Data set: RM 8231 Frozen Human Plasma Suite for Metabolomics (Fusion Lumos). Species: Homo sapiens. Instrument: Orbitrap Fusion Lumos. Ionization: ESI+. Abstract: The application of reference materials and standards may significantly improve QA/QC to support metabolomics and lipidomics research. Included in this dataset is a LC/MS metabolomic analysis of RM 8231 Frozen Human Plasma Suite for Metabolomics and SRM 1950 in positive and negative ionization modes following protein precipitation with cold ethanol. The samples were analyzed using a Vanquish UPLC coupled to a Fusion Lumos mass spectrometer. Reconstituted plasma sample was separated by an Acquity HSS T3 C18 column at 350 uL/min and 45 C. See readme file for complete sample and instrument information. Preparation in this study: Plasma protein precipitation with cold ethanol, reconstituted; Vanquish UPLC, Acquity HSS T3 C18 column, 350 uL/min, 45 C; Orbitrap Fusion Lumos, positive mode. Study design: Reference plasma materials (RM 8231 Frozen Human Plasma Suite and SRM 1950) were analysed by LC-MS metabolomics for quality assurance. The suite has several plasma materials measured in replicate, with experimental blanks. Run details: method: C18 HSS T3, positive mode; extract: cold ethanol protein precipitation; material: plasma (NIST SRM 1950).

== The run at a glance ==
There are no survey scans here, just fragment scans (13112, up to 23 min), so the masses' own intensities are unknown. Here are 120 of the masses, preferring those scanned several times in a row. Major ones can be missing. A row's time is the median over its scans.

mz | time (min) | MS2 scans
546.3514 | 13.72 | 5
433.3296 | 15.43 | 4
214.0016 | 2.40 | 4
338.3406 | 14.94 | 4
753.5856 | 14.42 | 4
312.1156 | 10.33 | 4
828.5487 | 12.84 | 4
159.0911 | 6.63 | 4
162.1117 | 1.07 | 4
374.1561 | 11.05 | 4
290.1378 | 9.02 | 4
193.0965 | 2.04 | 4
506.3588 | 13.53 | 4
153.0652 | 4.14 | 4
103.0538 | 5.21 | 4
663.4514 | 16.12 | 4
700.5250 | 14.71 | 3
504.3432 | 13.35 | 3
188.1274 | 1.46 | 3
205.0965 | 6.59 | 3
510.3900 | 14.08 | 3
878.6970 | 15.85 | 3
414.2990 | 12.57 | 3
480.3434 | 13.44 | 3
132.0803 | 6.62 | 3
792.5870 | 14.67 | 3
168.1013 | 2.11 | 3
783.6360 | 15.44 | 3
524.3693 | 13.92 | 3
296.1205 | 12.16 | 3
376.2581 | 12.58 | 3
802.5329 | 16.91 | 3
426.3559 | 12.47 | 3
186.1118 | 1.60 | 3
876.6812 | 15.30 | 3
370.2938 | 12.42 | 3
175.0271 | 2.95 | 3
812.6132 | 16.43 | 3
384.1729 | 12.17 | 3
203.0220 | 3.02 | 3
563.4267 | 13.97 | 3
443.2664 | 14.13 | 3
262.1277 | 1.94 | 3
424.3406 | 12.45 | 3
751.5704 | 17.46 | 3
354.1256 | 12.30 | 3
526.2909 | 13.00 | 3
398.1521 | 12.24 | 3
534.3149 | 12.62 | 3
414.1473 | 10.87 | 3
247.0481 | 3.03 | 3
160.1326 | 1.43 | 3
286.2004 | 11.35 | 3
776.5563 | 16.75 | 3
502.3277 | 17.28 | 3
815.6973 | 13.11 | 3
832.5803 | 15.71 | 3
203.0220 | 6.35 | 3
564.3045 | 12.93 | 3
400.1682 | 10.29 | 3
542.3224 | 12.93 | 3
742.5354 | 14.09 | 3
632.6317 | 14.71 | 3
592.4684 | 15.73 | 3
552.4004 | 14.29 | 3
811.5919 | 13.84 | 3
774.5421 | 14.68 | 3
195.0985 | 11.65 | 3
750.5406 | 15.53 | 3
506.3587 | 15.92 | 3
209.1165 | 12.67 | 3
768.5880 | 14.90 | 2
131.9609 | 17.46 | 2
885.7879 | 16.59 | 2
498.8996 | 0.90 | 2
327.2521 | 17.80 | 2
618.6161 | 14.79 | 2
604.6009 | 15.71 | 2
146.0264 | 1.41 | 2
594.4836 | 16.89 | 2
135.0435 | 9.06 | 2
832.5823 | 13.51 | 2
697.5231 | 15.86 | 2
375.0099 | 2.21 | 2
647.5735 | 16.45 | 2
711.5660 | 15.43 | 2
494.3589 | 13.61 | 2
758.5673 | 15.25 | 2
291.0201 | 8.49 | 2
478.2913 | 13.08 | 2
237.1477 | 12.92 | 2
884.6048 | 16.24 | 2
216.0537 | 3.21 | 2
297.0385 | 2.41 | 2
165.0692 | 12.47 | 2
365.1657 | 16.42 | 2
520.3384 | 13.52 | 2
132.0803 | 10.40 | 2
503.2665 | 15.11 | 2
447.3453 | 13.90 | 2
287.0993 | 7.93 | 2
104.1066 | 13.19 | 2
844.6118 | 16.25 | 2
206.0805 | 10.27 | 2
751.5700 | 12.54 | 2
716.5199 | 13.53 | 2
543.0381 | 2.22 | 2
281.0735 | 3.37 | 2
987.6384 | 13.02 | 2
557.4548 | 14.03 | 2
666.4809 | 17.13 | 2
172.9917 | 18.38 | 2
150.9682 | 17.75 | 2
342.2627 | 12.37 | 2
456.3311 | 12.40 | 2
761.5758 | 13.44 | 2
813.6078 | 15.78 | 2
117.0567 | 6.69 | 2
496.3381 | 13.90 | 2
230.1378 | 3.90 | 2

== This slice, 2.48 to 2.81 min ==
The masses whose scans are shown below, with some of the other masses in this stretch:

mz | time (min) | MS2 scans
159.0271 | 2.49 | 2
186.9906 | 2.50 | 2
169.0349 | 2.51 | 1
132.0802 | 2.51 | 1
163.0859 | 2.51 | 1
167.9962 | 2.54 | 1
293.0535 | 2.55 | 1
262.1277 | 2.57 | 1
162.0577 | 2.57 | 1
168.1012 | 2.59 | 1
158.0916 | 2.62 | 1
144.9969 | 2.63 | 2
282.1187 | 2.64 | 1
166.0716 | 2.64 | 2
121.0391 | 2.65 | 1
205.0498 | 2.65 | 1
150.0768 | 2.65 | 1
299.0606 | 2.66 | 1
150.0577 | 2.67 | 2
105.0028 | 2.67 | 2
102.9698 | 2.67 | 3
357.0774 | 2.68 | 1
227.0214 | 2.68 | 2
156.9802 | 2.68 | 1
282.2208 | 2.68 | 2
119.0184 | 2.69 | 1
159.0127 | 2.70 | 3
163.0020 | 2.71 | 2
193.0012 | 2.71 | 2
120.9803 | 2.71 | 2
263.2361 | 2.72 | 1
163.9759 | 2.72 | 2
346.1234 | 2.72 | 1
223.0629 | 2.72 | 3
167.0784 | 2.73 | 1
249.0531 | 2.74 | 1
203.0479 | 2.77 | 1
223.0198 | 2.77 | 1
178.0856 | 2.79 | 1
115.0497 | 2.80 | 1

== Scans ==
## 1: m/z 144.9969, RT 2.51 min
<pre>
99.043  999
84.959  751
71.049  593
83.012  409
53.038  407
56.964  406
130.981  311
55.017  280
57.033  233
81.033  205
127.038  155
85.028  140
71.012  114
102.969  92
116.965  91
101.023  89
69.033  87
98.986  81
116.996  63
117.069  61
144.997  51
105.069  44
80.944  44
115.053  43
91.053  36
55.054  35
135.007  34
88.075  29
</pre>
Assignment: Likely inorganic or metal-containing ion. A better scan would help confirm this.

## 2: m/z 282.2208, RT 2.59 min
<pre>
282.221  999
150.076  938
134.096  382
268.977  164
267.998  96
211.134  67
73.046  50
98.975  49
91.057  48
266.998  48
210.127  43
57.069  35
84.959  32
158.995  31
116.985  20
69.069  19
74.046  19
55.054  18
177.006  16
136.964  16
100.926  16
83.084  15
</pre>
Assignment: The ion is C20H28N+.

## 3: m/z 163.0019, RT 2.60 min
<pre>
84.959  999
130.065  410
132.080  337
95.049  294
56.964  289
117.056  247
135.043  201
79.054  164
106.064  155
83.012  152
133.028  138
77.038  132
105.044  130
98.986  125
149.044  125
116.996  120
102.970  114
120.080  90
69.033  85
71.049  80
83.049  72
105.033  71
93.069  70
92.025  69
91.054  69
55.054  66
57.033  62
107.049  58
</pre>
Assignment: Mass differences fit CH2O2 to 116.996, CH2O2 + H2O to 98.986. By mass alone: 83.012 C4H3O2+.

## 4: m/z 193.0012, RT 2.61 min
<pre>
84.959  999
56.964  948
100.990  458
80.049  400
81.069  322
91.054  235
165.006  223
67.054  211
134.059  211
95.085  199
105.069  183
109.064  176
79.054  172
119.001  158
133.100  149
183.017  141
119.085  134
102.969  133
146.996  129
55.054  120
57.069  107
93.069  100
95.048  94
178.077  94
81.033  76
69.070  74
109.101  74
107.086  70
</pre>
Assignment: Reads as calcium adduct ion (CaC4H9O6+).

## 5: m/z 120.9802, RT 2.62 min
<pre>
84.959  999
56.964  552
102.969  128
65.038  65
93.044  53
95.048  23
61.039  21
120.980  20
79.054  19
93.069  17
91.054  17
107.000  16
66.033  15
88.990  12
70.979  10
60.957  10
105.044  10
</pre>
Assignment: Reads as calcium adduct ion (CaCH5O4+).

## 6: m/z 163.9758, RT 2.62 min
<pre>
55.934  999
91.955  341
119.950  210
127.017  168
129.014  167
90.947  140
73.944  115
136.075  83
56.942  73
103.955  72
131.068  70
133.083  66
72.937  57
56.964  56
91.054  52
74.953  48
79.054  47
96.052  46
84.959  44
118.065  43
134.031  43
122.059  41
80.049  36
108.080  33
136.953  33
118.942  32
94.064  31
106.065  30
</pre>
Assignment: Reads as iron adduct ion (FeC3H8O4+).

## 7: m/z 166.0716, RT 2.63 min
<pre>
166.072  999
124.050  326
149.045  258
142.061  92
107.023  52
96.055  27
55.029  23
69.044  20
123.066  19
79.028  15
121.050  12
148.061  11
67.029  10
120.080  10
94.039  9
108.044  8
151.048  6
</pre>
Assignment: Neutral formula C6H7N5O ([M+H]+); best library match 7-MeG, SMILES Cn1cnc2[nH]c(=N)nc(O)c21.
Peak assignments:
166.072 C6H8N5O+ precursor
149.045 C6H5N4O+ loss of NH3
148.061 C6H6N5+ loss of H2O
124.050 C5H6N3O+ loss of CH2N2
123.066 C5H7N4+ loss of HNCO
121.050 C5H5N4+ loss of CH3NO
107.023 C5H3N2O+ loss of CH5N3
96.055 C4H6N3+ loss of C2H2N2O
94.039 C4H4N3+ loss of C2H4N2O
79.028 C4H3N2+ loss of C2H5N3O
69.044 C3H5N2+ loss of C3H3N3O
67.029 C3H3N2+ loss of C3H5N3O
55.029 C2H3N2+

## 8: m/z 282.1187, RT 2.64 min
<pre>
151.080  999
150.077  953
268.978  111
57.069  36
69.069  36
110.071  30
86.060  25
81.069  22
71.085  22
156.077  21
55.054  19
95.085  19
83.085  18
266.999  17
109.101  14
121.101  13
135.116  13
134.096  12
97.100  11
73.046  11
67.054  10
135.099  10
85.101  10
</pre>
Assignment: The ion is C11H16N5O4+. Much of the strong signal is not assigned to this ion.

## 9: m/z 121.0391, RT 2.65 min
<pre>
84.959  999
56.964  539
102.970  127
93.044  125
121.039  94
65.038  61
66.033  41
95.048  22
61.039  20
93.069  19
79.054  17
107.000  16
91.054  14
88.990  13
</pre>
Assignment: Best ion formula, uncertain: C6H5N2O+. Much of the strong signal is not assigned to this ion.

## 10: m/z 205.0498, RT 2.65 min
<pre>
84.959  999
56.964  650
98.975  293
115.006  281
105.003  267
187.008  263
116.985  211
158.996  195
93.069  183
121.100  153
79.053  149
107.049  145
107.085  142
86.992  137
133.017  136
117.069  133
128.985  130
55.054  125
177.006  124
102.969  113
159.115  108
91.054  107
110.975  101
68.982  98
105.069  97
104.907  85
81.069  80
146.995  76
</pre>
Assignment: By mass alone: 117.069 C9H9+, 107.049 C7H7O+, 91.054 C7H7+, 79.053 C6H7+.

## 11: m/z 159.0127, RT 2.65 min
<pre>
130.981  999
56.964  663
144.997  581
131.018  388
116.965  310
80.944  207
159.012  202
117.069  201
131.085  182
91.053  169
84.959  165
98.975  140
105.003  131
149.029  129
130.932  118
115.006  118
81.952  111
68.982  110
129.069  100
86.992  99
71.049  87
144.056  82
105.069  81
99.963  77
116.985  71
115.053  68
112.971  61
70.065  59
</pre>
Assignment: Mass differences fit CO to 131.018, C2H4 to 130.981, C3H6 to 116.965.

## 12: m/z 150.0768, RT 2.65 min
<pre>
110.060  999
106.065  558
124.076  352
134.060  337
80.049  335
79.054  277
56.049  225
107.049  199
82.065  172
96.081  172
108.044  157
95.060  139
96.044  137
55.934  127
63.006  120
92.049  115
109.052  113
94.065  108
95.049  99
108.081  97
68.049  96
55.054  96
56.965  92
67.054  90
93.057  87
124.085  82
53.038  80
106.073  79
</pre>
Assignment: Best ion formula, uncertain: C6H8N5+.

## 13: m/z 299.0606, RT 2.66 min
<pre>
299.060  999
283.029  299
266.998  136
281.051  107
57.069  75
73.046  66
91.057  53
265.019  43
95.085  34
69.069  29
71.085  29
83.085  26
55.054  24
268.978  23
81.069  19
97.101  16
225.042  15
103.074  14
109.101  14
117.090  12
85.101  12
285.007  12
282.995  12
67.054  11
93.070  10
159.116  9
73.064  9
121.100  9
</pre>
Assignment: By mass alone: 97.101 C7H13+, 95.085 C7H11+, 83.085 C6H11+, 81.069 C6H9+, 71.085 C5H11+, 69.069 C5H9+, 57.069 C4H9+, 55.054 C4H7+.

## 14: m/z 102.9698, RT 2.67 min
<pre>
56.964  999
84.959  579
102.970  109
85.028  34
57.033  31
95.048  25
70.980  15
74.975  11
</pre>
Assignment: Reads as calcium adduct ion (CaCH3O3+).

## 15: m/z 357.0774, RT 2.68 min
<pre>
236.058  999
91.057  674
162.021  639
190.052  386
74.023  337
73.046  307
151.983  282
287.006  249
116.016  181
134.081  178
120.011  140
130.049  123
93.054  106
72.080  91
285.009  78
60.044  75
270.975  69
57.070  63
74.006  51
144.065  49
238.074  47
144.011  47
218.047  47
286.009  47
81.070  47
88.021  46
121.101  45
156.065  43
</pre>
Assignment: Ion C11H21N2O7S2+, likely [M+H]+ of C11H20N2O7S2; structure open.
Peak assignments:
285.009 C8H13O7S2+ loss of C3H8N2
236.058 C8H14NO5S+
218.047 C8H12NO4S+
190.052 C7H12NO3S+
162.021 C5H8NO3S+
156.065 C7H10NO3+
151.983 C3H6NO2S2+
144.065 C6H10NO3+
144.011 C5H6NO2S+
134.081 C5H12NO3+
130.049 C5H8NO3+
121.101 C9H13+
120.011 C3H6NO2S+
116.016 C4H6NOS+
93.054 C3H9O3+
91.057 C4H11S+
88.021 C3H6NS+
81.070 C6H9+
74.023 C2H4NO2+
74.006 C2H4NS+
72.080 C4H10N+
60.044 C2H6NO+
57.070 C4H9+

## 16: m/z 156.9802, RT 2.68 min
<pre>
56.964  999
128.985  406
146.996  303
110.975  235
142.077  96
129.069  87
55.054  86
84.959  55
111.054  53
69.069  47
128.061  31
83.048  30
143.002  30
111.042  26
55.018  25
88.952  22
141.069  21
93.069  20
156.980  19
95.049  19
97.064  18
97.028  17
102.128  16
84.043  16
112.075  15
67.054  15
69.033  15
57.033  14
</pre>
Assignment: Mass differences fit CO to 128.985, CH2O2 to 110.975.

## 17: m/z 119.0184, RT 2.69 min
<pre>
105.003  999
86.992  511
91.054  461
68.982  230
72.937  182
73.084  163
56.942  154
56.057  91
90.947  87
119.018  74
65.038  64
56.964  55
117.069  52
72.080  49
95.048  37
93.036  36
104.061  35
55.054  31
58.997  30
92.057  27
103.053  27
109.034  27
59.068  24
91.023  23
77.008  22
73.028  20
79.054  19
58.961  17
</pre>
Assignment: Reads as magnesium adduct ion (MgC2H7O4+).

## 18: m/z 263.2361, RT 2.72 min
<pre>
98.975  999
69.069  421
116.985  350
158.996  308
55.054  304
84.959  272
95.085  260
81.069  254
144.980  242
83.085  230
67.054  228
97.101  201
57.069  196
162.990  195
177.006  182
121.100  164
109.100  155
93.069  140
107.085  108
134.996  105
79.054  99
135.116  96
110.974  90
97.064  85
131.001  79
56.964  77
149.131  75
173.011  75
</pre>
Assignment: The ion is C18H31O+.
Chance of each structure for C18H34O3 [M+H-2H2O]+:
20% octadec-9-eneperoxoic acid, CCCCCCCCC=CCCCCCCCC(=O)OO
80% other
Peak assignments:
149.131 C11H17+
135.116 C10H15+
121.100 C9H13+
109.100 C8H13+
107.085 C8H11+
97.101 C7H13+
97.064 C6H9O+
95.085 C7H11+
93.069 C7H9+
83.085 C6H11+
81.069 C6H9+
79.054 C6H7+
69.069 C5H9+
67.054 C5H7+
57.069 C4H9+
55.054 C4H7+

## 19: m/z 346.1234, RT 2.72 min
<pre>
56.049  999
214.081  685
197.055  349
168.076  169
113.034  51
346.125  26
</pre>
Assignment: [M+H]+ of C13H19N3O8; best candidate, uncertain: 3-(3-amino-3-carboxypropyl)uridine, NC(CCn1c(=O)ccn(C2OC(CO)C(O)C2O)c1=O)C(=O)O.
Chance of each structure for C13H19N3O8 [M+H]+:
66% 3-(3-amino-3-carboxypropyl)uridine, NC(CCn1c(=O)ccn(C2OC(CO)C(O)C2O)c1=O)C(=O)O
34% other
Peak assignments:
346.125 C13H20N3O8+ precursor
214.081 C8H12N3O4+
197.055 C8H9N2O4+
168.076 C7H10N3O2+
113.034 C4H5N2O2+
56.049 C3H6N+

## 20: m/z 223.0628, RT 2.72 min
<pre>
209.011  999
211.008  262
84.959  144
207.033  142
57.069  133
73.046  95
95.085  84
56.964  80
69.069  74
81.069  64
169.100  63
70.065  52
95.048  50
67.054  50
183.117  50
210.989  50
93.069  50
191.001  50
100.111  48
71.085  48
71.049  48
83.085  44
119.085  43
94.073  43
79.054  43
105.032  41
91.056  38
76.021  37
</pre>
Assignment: By mass alone: 95.085 C7H11+, 95.048 C6H7O+, 81.069 C6H9+, 70.065 C4H8N+, 69.069 C5H9+, 67.054 C5H7+, 57.069 C4H9+.

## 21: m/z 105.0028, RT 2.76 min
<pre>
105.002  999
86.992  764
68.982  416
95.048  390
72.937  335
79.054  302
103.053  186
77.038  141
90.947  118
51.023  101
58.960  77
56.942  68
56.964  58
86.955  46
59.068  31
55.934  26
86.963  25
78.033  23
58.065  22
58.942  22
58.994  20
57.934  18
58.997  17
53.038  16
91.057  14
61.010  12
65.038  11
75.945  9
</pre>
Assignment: Mass differences fit H2O to 86.992, 2 H2O to 68.982, C2H6O to 58.960.

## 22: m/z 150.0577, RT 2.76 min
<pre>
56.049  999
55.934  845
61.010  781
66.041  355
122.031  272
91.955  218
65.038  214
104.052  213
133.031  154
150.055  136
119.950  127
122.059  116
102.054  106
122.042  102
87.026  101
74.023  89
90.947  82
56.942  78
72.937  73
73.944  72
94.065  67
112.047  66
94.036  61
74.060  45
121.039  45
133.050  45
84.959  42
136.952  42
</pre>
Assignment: Likely Methionine, CSCCC(N)C(=O)O (C5H11NO2S, [M+H]+).
Chance of each structure for C5H11NO2S [M+H]+:
79% Methionine, CSCCC(N)C(=O)O
21% other
Peak assignments:
133.031 C5H9O2S+ loss of NH3
104.052 C4H10NS+ loss of CH2O2
102.054 C4H8NO2+ loss of CH4S
87.026 C4H7S+ loss of CH5NO2
74.060 C3H8NO+ loss of C2H4OS
74.023 C2H4NO2+ loss of C3H8S
65.038 C5H5+
61.010 C2H5S+ loss of C3H7NO2
56.049 C3H6N+ loss of C2H6O2S

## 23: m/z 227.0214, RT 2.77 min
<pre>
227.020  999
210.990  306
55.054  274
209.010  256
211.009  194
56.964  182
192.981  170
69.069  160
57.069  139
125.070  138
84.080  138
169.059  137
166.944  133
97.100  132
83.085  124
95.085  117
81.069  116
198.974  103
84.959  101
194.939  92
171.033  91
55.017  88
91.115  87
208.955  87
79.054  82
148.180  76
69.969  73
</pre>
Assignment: Mass differences fit H2O to 209.010. By mass alone: 79.054 C6H7+, 69.069 C5H9+, 57.069 C4H9+, 55.054 C4H7+, 55.017 C3H3O+.

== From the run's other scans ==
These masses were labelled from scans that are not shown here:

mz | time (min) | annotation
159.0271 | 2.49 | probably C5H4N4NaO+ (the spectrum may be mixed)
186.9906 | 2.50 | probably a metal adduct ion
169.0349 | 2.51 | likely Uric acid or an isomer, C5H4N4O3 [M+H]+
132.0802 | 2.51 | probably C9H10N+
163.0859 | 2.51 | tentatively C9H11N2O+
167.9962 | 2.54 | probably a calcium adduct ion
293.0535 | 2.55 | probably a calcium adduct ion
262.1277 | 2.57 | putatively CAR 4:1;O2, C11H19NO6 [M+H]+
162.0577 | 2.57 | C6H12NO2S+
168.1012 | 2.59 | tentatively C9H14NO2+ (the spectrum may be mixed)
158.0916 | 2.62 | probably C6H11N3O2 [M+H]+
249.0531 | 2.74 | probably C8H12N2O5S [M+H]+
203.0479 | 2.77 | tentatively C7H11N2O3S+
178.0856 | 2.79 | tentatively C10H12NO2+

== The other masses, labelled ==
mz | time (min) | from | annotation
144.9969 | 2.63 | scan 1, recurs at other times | probably an inorganic or metal-containing ion (perhaps background, or a peak's tail)
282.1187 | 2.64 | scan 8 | probably C11H16N5O4+ (the spectrum may be mixed)
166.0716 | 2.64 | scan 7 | putatively 7-MeG, C6H7N5O [M+H]+
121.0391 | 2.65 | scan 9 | tentatively C6H5N2O+ (the spectrum may be mixed)
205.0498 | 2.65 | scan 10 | unknown
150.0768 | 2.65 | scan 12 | tentatively C6H8N5+
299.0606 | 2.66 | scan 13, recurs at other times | unknown (perhaps background, or a peak's tail)
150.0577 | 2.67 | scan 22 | likely Methionine, C5H11NO2S [M+H]+
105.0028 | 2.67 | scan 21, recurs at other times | unknown (perhaps background, or a peak's tail)
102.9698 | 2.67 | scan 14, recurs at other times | probably a calcium adduct ion (perhaps background, or a peak's tail)
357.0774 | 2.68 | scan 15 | probably C11H20N2O7S2 [M+H]+
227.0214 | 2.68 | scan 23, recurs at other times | unknown (perhaps background, or a peak's tail)
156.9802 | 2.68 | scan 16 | unknown
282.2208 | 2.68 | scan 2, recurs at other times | probably C20H28N+ (perhaps background, or a peak's tail)
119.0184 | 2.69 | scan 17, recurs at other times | probably a magnesium adduct ion (perhaps background, or a peak's tail)
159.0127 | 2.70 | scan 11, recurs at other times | unknown (perhaps background, or a peak's tail)
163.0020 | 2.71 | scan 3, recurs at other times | unknown (perhaps background, or a peak's tail)
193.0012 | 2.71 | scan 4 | probably a calcium adduct ion
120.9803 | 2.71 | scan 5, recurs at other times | probably a calcium adduct ion (perhaps background, or a peak's tail)
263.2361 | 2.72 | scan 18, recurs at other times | C18H31O+ (perhaps background, or a peak's tail)
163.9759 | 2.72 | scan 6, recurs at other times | probably an iron adduct ion (perhaps background, or a peak's tail)
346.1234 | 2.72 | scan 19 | tentatively 3-(3-amino-3-carboxypropyl)uridine, C13H19N3O8 [M+H]+
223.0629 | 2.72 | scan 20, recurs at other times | unknown (perhaps background, or a peak's tail)
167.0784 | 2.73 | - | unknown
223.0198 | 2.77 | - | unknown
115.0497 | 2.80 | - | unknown